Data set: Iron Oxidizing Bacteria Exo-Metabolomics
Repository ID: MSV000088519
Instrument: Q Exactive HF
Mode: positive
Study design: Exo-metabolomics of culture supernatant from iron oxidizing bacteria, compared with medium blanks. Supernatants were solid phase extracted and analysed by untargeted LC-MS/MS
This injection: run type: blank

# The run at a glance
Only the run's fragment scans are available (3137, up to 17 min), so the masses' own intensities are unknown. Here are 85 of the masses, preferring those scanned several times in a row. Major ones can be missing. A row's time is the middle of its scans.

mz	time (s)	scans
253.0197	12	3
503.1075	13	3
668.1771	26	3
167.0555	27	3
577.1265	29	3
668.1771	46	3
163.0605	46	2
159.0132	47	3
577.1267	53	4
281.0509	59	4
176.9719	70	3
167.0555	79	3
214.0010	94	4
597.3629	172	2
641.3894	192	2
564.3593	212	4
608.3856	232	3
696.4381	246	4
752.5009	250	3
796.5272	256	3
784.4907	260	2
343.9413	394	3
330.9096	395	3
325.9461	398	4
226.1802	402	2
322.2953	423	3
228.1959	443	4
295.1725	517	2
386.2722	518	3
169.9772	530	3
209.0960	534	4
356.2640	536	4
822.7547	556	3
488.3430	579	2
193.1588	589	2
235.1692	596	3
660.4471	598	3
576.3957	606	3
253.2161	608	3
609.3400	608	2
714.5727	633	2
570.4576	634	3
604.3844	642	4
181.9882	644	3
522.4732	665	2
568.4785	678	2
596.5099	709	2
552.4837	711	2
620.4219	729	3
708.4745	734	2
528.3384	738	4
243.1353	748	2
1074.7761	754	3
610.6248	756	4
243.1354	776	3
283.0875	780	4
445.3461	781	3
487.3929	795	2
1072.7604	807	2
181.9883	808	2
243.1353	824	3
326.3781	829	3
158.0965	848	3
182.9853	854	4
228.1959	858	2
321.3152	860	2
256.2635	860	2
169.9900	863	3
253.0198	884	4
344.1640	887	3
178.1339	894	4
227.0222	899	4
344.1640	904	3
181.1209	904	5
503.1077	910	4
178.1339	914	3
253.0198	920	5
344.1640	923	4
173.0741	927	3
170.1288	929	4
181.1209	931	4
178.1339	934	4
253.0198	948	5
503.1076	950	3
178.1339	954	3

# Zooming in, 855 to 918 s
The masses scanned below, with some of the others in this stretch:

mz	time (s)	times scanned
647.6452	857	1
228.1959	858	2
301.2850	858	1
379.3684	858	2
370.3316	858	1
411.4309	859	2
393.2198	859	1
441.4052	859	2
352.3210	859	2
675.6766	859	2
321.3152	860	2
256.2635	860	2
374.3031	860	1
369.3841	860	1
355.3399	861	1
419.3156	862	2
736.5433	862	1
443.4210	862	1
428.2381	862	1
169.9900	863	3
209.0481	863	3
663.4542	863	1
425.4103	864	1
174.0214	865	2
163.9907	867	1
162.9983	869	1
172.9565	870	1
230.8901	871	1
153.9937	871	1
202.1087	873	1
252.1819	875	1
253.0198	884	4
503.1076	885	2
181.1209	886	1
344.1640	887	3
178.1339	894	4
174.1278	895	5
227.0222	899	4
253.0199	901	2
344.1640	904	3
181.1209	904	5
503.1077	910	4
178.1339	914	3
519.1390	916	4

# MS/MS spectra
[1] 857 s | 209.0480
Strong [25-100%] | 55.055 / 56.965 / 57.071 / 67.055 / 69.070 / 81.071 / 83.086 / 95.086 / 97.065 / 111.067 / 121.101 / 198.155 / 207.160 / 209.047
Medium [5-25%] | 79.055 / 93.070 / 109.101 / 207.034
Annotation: Low-mass fragments fit 111.067 C4H7N4+, 97.065 C6H9O+, 93.070 C7H9+, 83.086 C6H11+, 81.071 C6H9+, 79.055 C6H7+, 69.070 C5H9+, 67.055 C5H7+, 57.071 C4H9+, 55.055 C4H7+.

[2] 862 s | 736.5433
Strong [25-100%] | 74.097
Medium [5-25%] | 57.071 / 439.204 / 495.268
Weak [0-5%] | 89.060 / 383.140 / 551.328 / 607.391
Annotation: Low-mass fragments fit 74.097 C4H12N+, 57.071 C4H9+.

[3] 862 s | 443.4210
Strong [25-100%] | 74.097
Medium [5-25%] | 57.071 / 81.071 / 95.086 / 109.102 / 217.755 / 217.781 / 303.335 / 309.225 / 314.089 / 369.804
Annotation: Candidate ion formulas, none certain: C26H55N2O3+ 0.49. Low-mass fragments fit 109.102 C8H13+, 95.086 C7H11+, 81.071 C6H9+, 74.097 C4H12N+.

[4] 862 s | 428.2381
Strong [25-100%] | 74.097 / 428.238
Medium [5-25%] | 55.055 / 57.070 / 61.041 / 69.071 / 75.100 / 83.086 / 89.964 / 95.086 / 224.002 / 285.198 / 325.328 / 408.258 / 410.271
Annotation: Low-mass fragments fit 95.086 C7H11+, 83.086 C6H11+, 74.097 C4H12N+, 69.071 C5H9+, 57.070 C4H9+, 55.055 C4H7+.

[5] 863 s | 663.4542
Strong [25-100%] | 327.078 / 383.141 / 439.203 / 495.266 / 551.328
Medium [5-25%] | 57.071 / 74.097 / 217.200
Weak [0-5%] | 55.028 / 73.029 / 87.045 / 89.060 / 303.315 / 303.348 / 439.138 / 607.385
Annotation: [M+H]+ of C42H63O4P; probably Tris(2,4-di-tert-butylphenyl)phosphate, CC(C)(C)c1ccc(OP(=O)(Oc2ccc(C(C)(C)C)cc2C(C)(C)C)Oc2ccc(C(C)(C)C)cc2C(C)(C)C)c(C(C)(C)C)c1 or a near isomer. (p = 0.77).
Chance of each structure for C42H63O4P [M+H]+: Tris(2,4-di-tert-butylphenyl)phosphate, CC(C)(C)c1ccc(OP(=O)(Oc2ccc(C(C)(C)C)cc2C(C)(C)C)Oc2ccc(C(C)(C)C)cc2C(C)(C)C)c(C(C)(C)C)c1 0.30 | tris(3,5-ditert-butylphenyl) phosphate, CC(C)(C)c1cc(OP(=O)(Oc2cc(C(C)(C)C)cc(C(C)(C)C)c2)Oc2cc(C(C)(C)C)cc(C(C)(C)C)c2)cc(C(C)(C)C)c1 0.05 | tris[2-(2,4,4-trimethylpentan-2-yl)phenyl] phosphate, CC(C)(C)CC(C)(C)c1ccccc1OP(=O)(Oc1ccccc1C(C)(C)CC(C)(C)C)Oc1ccccc1C(C)(C)CC(C)(C)C 0.05 | not listed 0.60
Peak formulas, by exact mass: m/z 495.266 C30H40O4P+ | m/z 439.203 C26H32O4P+ | m/z 57.071 C4H9+

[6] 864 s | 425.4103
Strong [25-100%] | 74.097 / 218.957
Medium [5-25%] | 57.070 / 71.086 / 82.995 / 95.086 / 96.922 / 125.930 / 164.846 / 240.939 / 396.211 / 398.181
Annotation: Candidate ion formulas, none certain: C26H53N2O2+ 0.61. The first would be C26H52N2O2 as [M+H]+. Assuming C26H53N2O2+: assigned ions: 95.086 C7H11+, 74.097 C4H12N+, 71.086 C5H11+, 57.070 C4H9+.

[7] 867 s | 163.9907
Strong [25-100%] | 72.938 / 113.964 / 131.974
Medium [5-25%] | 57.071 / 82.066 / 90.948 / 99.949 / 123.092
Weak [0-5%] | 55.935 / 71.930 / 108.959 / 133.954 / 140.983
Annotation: Likely inorganic or metal-containing ion. (p = 0.80)

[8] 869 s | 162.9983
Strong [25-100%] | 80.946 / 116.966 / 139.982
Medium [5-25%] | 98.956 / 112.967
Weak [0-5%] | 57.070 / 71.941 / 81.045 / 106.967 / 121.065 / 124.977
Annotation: Likely inorganic or metal-containing ion. (p = 0.80)

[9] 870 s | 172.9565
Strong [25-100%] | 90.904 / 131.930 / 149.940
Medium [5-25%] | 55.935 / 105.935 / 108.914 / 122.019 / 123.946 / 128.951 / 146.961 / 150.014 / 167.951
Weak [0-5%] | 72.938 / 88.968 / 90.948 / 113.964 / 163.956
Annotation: Likely inorganic or metal-containing ion. (p = 0.80)

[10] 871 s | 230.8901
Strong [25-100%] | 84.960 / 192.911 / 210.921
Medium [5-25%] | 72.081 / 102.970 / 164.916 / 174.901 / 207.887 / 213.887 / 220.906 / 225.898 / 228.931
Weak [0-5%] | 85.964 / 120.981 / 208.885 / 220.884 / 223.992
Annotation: Likely inorganic or metal-containing ion. (p = 0.80)

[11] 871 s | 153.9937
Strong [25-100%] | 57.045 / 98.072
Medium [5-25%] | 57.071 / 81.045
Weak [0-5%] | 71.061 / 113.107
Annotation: Not annotated.

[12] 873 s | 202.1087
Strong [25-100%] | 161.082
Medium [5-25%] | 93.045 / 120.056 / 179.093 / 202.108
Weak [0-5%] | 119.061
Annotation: Ion formula C10H12N5+; adduct and structure open. (p = 0.99).
Peak formulas, by exact mass: m/z 202.108 precursor | m/z 161.082 C8H9N4+ (loss of C2H3N) | m/z 120.056 C6H6N3+ (loss of C4H6N2) | m/z 93.045 C5H5N2+

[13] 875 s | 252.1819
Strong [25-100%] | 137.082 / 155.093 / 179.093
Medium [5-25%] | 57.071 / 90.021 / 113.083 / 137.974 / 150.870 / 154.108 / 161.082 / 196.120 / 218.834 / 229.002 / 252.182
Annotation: Ion C12H22N5O+, likely [M+H]+ of C12H21N5O; structure open. (p = 0.94).
Peak formulas, by exact mass: m/z 252.182 precursor | m/z 196.120 C8H14N5O+ (loss of C4H8) | m/z 179.093 C8H11N4O+ (loss of C4H11N) | m/z 155.093 C6H11N4O+ (loss of C6H11N) | m/z 137.082 C6H9N4+ | m/z 113.083 C4H9N4+ | m/z 57.071 C4H9+

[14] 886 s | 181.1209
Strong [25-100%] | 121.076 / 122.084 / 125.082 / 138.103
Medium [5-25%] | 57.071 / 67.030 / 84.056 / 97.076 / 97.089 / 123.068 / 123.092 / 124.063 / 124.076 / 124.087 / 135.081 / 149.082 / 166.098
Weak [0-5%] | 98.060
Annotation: Low-mass fragments fit 166.098 C8H12N3O+, 149.082 C6H13O4+, 138.103 C7H12N3+, 135.081 C9H11O+, 125.082 C5H9N4+, 124.087 C6H10N3+, 124.076 C7H10NO+, 121.076 C7H9N2+, 84.056 C3H6N3+, 57.071 C4H9+.

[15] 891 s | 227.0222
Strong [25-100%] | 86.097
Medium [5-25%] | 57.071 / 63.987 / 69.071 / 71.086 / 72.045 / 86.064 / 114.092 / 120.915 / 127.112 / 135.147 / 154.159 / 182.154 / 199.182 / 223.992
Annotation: Low-mass fragments fit 72.045 C3H6NO+, 71.086 C5H11+, 69.071 C5H9+.

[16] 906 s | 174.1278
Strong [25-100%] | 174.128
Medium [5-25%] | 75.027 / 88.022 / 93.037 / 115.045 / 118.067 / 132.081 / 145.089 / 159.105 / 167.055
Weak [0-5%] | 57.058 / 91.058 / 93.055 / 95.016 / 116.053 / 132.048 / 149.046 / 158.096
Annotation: Tentatively 2,2,4-Trimethyl-1,2-dihydroquinoline, CC1=CC(C)(C)Nc2ccccc21 (C12H15N, [M+H]+).

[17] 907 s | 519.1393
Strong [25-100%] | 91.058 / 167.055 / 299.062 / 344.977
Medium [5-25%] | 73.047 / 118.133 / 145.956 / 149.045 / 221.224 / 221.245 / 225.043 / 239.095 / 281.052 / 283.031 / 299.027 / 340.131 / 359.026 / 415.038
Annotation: Likely siloxane background ion. (p = 0.95)

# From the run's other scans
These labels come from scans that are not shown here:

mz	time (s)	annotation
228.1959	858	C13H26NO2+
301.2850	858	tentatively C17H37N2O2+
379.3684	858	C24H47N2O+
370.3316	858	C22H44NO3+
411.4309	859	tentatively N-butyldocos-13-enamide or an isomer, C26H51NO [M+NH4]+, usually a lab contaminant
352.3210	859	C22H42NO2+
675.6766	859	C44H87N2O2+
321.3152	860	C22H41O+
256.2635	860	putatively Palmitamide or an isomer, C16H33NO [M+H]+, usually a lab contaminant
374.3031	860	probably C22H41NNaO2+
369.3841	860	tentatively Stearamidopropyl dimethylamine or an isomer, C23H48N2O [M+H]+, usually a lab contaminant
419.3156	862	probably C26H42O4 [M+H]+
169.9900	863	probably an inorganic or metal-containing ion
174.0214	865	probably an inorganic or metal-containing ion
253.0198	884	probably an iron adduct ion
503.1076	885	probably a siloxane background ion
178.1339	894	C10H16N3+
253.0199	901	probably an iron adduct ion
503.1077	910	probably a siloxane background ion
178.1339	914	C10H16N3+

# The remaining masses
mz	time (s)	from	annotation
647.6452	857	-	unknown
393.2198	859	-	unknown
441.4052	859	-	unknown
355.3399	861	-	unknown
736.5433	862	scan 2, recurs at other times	unknown (perhaps background, or a peak's tail)
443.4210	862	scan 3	unknown
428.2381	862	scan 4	unknown
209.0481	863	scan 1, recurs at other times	unknown (perhaps background, or a peak's tail)
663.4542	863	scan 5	likely Tris(2,4-di-tert-butylphenyl)phosphate or an isomer, C42H63O4P [M+H]+, usually a lab contaminant
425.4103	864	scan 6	unknown
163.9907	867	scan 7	probably an inorganic or metal-containing ion
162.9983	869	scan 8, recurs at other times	probably an inorganic or metal-containing ion (perhaps background, or a peak's tail)
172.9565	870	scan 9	probably an inorganic or metal-containing ion
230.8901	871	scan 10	probably an inorganic or metal-containing ion
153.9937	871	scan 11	unknown
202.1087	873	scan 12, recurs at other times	C10H12N5+ (perhaps background, or a peak's tail)
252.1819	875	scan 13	probably C12H21N5O [M+H]+
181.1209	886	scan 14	unknown
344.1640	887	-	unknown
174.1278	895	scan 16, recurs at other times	tentatively 2,2,4-Trimethyl-1,2-dihydroquinoline, C12H15N [M+H]+, usually a lab contaminant (perhaps background, or a peak's tail)
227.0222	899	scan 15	unknown
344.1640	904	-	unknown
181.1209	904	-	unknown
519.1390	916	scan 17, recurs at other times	probably a siloxane background ion (perhaps background, or a peak's tail)